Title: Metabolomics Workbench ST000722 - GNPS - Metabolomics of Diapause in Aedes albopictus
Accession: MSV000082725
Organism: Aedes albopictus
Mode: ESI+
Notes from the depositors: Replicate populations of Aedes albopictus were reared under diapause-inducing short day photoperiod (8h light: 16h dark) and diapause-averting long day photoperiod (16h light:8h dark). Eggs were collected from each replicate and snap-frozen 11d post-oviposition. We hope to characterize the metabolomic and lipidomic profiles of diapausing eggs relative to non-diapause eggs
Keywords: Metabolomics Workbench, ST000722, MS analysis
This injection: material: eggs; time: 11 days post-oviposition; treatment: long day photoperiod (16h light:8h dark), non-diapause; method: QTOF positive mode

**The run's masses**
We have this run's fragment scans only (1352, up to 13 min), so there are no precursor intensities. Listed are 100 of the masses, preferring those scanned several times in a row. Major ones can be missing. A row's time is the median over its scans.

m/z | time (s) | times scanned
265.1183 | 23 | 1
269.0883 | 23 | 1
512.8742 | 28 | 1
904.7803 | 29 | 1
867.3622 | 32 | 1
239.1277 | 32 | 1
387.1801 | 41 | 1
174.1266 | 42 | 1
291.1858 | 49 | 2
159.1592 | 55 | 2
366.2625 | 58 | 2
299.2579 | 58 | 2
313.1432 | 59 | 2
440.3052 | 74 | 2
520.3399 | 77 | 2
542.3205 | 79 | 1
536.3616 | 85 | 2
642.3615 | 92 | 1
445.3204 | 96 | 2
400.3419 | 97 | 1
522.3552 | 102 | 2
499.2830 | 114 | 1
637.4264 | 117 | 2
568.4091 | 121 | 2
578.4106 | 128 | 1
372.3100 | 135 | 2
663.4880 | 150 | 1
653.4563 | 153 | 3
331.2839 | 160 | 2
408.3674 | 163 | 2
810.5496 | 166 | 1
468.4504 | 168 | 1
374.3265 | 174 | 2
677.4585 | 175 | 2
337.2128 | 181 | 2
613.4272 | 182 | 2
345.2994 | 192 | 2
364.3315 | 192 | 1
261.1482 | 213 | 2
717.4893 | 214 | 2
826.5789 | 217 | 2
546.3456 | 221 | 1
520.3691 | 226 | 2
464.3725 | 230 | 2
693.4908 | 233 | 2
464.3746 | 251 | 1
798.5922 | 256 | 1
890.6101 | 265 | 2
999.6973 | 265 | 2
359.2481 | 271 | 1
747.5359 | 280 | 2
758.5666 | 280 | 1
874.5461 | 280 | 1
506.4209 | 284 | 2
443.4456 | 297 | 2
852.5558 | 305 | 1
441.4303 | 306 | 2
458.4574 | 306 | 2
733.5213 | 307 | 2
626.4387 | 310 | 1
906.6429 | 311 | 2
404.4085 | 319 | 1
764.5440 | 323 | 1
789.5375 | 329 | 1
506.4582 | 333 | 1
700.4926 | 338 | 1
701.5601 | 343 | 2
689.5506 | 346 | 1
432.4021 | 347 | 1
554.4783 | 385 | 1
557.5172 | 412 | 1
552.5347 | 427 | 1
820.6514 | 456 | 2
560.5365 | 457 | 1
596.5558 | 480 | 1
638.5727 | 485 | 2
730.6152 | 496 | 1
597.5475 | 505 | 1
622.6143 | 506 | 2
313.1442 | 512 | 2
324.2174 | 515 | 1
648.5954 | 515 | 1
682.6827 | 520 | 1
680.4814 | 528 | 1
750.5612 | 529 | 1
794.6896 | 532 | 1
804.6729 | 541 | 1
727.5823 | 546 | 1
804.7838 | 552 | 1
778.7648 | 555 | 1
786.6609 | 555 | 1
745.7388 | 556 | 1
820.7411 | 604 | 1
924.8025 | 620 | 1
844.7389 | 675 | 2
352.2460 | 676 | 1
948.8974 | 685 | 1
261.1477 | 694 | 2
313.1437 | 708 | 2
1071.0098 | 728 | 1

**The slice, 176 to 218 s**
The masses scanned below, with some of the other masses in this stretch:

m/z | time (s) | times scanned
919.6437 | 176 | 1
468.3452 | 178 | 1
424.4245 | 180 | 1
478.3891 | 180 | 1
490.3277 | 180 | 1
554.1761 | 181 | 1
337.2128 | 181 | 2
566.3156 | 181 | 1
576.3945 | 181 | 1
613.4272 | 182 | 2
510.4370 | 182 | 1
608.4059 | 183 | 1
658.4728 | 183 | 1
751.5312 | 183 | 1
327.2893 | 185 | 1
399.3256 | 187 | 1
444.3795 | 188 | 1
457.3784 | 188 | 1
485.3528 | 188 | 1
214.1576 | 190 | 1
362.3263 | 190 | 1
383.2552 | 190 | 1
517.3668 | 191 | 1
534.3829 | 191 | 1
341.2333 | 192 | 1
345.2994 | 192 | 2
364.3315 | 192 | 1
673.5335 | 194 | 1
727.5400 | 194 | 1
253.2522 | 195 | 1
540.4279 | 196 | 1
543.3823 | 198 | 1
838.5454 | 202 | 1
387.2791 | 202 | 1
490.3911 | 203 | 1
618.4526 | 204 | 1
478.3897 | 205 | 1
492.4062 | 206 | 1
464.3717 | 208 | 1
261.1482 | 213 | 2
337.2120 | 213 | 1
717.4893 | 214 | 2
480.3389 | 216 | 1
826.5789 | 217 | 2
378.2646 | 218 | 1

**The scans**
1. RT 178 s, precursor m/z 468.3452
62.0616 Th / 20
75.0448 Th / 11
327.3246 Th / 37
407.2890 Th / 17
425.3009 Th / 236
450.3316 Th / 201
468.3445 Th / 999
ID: Probably LPE O-18:0, C23H50NO6P, as [M+H]+.
Peak formulas, by exact mass:
  75.0448 = C3H7O2+
  327.3246 = C21H43O2+
  407.2890 = C21H44O5P+ (C2H7NO lost)
  425.3009 = C21H46O6P+ (C2H5N lost)
  450.3316 = C23H49NO5P+ (H2O lost)
  468.3445 = C23H51NO6P+ (precursor)

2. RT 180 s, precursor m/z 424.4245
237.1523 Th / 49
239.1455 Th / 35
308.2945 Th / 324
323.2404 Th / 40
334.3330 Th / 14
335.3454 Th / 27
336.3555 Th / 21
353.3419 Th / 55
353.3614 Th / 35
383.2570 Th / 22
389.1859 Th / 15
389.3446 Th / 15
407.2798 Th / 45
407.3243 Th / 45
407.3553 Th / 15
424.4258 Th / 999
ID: Best ion formula, uncertain: C26H54N3O+. This scan alone may not settle the call.
Peak formulas, by exact mass:
  308.2945 = C20H38NO+
  424.4258 = C26H54N3O+ (precursor)

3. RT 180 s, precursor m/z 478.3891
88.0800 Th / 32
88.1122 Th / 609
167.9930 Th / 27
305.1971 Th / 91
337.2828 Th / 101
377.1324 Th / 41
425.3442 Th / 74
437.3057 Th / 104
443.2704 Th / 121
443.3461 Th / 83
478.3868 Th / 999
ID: Composition C29H52NO4+; not identified further. This scan alone may not settle the call.
Peak formulas, by exact mass:
  88.1122 = C5H14N+
  305.1971 = C18H27NO3+•
  478.3868 = C29H52NO4+ (precursor)

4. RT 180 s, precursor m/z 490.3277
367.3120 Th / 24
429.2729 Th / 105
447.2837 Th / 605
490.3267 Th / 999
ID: Comes out with scan 1, and the two masses fit one molecule, C23H50NO6P, as [M+H]+ there and [M+Na]+ here. Probably LPE O-18:0, C23H50NO6P, as [M+Na]+.
Peak formulas, by exact mass:
  429.2729 = C21H43NaO5P+ (C2H7NO lost)
  447.2837 = C21H45NaO6P+ (C2H5N lost)
  490.3267 = C23H50NNaO6P+ (precursor)

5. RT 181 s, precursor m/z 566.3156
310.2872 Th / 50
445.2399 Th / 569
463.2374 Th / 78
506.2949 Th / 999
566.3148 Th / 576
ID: Precursor loses C2H4O2 to 506.2949. Formula candidates: C30H48NO7S+ 0.23; C26H48NO12+ 0.18. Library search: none.

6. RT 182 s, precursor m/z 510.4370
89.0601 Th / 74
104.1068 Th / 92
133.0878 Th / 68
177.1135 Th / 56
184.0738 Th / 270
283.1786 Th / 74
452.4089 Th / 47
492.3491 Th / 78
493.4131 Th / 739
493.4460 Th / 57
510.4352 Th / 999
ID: Small ions: 104.1068 C5H14NO+, 89.0601 C4H9O2+. No formula scored well. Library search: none.

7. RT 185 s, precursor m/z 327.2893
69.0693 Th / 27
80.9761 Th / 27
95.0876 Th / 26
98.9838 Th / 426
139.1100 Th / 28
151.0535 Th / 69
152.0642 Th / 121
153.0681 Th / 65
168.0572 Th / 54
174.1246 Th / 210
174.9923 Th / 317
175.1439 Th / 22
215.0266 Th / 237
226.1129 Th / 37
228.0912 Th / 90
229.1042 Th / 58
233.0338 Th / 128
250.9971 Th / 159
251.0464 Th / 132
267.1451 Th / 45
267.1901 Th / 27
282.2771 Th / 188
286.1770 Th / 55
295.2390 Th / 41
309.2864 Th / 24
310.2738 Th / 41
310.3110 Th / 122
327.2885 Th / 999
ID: Best ion formula, uncertain: C20H39O3+. This ion alone may not settle the call.

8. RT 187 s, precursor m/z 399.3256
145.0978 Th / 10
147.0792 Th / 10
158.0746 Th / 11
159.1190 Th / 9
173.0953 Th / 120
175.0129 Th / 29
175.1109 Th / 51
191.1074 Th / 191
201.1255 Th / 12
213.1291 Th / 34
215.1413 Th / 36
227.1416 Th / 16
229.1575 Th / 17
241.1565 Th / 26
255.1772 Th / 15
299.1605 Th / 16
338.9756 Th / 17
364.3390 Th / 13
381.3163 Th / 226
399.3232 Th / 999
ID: Likely formula C27H42O2 ([M+H]+, ion C27H43O2+). Likely class: Steroids and steroid derivatives.
Peak formulas, by exact mass:
  147.0792 = C10H11O+
  173.0953 = C12H13O+
  175.1109 = C12H15O+
  191.1074 = C12H15O2+
  201.1255 = C14H17O+
  215.1413 = C15H19O+
  227.1416 = C16H19O+
  229.1575 = C16H21O+
  241.1565 = C17H21O+
  381.3163 = C27H41O+ (H2O lost)
  399.3232 = C27H43O2+ (precursor)
Possible structures for C27H42O2 [M+H]+ (probability):
  CC(C)CCCC(C)C1CCC2C3=C(CCC21C)C1(C)CCC(O)CC1=CC3=O 0.44
  CC1=C(C=CC2=CCCC3(C)C2CCC3C(C)CCCC(C)C)CC(O)CC1=O 0.06
  not listed 0.50

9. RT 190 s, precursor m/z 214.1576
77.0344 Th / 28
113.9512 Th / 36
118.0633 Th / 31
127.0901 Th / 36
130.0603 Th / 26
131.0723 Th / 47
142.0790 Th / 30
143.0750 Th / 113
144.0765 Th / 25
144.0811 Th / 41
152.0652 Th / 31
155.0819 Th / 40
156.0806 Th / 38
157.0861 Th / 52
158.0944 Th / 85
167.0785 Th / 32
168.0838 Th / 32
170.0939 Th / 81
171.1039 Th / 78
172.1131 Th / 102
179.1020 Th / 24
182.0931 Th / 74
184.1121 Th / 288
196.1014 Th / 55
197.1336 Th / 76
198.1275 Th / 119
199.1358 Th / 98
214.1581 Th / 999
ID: Best ion formula, uncertain: C15H20N+. The call may need more than this one scan.

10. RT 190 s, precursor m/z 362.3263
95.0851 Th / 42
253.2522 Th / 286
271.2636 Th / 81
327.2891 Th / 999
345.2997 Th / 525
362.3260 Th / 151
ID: Probably MG 17:0, C20H40O4, as [M+NH4]+.
Peak formulas, by exact mass:
  95.0851 = C7H11+
  253.2522 = C17H33O+
  271.2636 = C17H35O2+ (C3H9NO2 lost)
  327.2891 = C20H39O3+ (H2O + NH3 lost)
  345.2997 = C20H41O4+ (NH3 lost)
  362.3260 = C20H44NO4+ (precursor)

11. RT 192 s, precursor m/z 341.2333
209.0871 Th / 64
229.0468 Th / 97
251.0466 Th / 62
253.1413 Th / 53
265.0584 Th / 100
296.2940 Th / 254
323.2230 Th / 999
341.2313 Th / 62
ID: Precursor loses H2O to 323.2230. Formula candidates: C19H33O5+ 0.59; C20H29N4O+ 0.23. If right, neutral C19H32O5, [M+H]+. Under C19H33O5+: fragments: 323.2230 C19H31O4+, 253.1413 C14H21O4+. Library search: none.

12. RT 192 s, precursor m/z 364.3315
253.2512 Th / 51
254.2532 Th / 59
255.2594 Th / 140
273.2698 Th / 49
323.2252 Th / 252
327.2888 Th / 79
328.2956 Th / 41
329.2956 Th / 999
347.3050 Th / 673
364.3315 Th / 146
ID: Precursor loses NH3 to 347.3050. Formula candidates: C22H42N3O+ 0.96. If right, neutral C22H41N3O, [M+H]+. Under C22H42N3O+: fragment formulas: 347.3050 C22H39N2O+, 329.2956 C22H37N2+, 253.2512 C17H33O+. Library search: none.

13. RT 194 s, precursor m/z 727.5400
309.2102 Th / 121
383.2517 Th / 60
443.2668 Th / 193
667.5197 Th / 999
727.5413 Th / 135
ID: Precursor loses C2H4O2 to 667.5197. Formula candidates: C38H81O8P2+ 0.17; C40H76N2O7P+ 0.17. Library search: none.

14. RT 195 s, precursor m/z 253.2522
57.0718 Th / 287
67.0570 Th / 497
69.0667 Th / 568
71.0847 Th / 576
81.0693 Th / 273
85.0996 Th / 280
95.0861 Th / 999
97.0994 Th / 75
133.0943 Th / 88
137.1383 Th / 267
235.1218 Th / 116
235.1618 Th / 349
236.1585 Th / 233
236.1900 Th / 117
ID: Small ions: 95.0861 C7H11+, 81.0693 C6H9+, 71.0847 C5H11+. No formula scored well. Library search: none.

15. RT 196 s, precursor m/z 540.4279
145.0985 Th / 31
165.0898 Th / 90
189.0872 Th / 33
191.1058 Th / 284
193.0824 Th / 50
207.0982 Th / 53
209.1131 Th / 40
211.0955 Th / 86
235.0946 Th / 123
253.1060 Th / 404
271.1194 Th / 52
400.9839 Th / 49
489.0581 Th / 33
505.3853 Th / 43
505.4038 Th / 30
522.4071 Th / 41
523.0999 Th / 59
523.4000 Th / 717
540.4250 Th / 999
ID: Best ion formula, uncertain: C31H58NO6+.
Peak formulas, by exact mass:
  165.0898 = C10H13O2+
  191.1058 = C12H15O2+
  211.0955 = C11H15O4+
  235.0946 = C13H15O4+
  253.1060 = C13H17O5+
  505.3853 = C31H53O5+ (H2O + NH3 lost)
  523.4000 = C31H55O6+ (NH3 lost)
  540.4250 = C31H58NO6+ (precursor)

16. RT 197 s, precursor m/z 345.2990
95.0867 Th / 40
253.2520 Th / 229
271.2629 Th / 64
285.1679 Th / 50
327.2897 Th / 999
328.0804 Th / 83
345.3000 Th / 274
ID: Appears at about the same time as scan 10, and together they fit one molecule, C20H40O4, as [M+NH4]+ there and [M+H]+ here. Tentatively the lipid MG 17:0 (C20H40O4, [M+H]+).
Peak formulas, by exact mass:
  253.2520 = C17H33O+ (C3H8O3 lost)
  271.2629 = C17H35O2+ (C3H6O2 lost)
  327.2897 = C20H39O3+ (H2O lost)
  345.3000 = C20H41O4+ (precursor)

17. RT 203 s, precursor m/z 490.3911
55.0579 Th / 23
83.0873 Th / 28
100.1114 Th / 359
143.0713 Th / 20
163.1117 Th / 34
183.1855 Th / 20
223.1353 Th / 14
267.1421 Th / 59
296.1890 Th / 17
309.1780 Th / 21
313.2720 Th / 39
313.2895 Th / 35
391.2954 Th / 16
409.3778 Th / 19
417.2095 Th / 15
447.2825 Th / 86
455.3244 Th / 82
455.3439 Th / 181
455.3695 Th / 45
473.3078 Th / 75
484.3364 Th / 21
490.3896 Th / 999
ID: Best ion formula, uncertain: C30H52NO4+.

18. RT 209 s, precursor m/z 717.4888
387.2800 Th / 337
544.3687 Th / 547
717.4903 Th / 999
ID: Best ion formula, uncertain: C38H71NO9P+. The selected precursor is its M+1 isotope peak.

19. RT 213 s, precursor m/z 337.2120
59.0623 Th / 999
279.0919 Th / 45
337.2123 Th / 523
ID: Best ion formula, uncertain: C18H29N2O4+. Some main peaks are unassigned, so the spectrum may be mixed.

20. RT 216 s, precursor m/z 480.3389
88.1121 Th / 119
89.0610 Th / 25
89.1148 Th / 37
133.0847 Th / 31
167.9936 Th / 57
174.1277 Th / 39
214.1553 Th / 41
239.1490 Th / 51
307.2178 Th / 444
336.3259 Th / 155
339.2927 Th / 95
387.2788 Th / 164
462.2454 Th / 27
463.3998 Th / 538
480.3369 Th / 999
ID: Small ions: 174.1277 C12H16N+, 88.1121 C5H14N+. No formula scored well. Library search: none.

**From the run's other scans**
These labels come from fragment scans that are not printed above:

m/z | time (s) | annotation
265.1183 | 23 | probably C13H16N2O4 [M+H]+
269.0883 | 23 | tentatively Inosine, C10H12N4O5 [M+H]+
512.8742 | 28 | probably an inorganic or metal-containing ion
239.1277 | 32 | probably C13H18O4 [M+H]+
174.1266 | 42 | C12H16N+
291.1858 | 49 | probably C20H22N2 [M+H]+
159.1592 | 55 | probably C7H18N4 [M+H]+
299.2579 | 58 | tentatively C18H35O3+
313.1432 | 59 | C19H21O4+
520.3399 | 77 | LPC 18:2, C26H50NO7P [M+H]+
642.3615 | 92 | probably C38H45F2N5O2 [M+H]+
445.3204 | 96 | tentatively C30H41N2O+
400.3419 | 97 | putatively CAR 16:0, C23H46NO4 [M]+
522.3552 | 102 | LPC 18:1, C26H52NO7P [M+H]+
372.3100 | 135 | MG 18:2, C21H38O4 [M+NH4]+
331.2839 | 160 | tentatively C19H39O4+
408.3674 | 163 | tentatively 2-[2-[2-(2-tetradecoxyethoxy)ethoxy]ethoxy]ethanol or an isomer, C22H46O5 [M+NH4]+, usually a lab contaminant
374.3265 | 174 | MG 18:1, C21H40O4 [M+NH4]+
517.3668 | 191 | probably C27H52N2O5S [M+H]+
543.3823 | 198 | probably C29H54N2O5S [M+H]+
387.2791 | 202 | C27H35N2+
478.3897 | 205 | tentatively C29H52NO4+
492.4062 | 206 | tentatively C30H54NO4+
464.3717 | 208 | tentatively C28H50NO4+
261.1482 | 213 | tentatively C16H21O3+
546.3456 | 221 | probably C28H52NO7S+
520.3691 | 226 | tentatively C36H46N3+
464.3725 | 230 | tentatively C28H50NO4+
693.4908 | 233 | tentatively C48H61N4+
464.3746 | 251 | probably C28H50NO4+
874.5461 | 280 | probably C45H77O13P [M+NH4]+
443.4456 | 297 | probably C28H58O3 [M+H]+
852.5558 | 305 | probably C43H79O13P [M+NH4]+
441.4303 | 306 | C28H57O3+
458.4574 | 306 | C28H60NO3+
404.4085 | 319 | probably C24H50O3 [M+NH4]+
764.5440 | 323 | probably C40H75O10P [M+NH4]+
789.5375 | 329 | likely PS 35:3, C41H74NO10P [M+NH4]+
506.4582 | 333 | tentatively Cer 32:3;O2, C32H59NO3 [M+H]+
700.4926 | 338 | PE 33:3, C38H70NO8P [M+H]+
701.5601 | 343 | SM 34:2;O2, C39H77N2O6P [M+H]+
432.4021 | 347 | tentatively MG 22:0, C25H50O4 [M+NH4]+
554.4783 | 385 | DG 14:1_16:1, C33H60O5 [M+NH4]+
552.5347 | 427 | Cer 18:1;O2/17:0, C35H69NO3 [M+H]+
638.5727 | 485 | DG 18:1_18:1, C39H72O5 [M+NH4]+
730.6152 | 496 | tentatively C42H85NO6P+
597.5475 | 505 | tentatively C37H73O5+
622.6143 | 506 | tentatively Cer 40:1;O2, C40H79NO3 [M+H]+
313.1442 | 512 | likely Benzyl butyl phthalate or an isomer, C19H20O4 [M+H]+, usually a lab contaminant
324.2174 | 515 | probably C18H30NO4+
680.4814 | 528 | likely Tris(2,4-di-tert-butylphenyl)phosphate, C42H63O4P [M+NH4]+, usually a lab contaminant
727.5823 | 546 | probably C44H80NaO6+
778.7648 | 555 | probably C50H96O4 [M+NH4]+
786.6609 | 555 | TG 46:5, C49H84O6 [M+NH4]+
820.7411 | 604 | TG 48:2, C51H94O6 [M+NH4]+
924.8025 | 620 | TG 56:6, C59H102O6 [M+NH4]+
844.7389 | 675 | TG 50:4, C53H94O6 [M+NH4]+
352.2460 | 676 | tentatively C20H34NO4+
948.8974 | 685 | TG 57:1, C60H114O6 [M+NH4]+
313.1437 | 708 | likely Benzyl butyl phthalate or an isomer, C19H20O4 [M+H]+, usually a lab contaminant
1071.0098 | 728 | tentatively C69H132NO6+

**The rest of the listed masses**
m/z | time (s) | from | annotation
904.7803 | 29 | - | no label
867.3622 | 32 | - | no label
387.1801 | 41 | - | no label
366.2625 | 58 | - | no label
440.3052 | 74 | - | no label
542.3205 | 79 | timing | probably [M+Na]+ of the molecule that gives 520.3399 (LPC 18:2)
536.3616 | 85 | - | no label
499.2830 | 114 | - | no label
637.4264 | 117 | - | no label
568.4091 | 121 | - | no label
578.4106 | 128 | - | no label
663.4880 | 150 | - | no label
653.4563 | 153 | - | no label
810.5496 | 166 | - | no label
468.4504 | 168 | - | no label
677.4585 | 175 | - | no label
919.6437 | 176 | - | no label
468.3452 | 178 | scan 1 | likely LPE O-18:0, C23H50NO6P [M+H]+
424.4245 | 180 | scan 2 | tentatively C26H54N3O+
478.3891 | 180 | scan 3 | probably C29H52NO4+
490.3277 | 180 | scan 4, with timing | probably [M+Na]+ of the molecule that gives 468.3452 (likely LPE O-18:0)
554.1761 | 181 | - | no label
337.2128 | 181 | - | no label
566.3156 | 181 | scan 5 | no label
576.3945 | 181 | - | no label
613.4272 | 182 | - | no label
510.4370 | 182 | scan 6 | no label
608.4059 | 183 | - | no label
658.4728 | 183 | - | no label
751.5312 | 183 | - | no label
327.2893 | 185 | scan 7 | tentatively C20H39O3+
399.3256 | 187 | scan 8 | probably C27H42O2 [M+H]+
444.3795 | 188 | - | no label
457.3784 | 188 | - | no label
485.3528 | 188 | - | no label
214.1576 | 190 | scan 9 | tentatively C15H20N+
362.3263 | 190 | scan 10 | likely MG 17:0, C20H40O4 [M+NH4]+
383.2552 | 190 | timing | probably [M+K]+ of the molecule that gives 362.3263 (likely MG 17:0)
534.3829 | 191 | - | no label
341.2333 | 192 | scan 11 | no label
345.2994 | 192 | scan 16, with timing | probably [M+H]+ of the molecule that gives 362.3263 (likely MG 17:0)
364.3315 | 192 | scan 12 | no label
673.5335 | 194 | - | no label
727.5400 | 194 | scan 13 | no label
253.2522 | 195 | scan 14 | no label
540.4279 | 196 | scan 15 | tentatively C31H58NO6+
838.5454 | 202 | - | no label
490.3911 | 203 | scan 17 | tentatively C30H52NO4+
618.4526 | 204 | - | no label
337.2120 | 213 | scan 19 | tentatively C18H29N2O4+ (the spectrum may be mixed)
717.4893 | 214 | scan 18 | perhaps an isotope peak of C38H71NO9P+
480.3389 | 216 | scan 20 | no label
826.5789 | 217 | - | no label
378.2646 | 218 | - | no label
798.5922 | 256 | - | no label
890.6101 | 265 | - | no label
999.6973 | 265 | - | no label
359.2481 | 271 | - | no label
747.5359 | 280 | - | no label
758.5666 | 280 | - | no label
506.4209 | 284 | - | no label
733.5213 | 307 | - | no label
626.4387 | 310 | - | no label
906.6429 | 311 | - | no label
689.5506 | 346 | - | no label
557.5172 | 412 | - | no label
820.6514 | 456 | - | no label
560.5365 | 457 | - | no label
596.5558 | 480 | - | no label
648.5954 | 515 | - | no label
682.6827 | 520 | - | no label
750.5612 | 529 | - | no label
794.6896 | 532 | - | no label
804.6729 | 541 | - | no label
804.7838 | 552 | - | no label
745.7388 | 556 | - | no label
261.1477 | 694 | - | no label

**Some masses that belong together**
- At 77 s, 2 masses probably come from one molecule, LPC 18:2 (C26H50NO7P): 520.3399 [M+H]+ and 542.3205 [M+Na]+.
- At 178 s, 2 masses probably come from one molecule, likely LPE O-18:0 (C23H50NO6P): 468.3452 [M+H]+ and 490.3277 [M+Na]+.
- At 190 s, 3 masses probably come from one molecule, likely MG 17:0 (C20H40O4): 362.3263 [M+NH4]+, 345.2994 [M+H]+ and 383.2552 [M+K]+.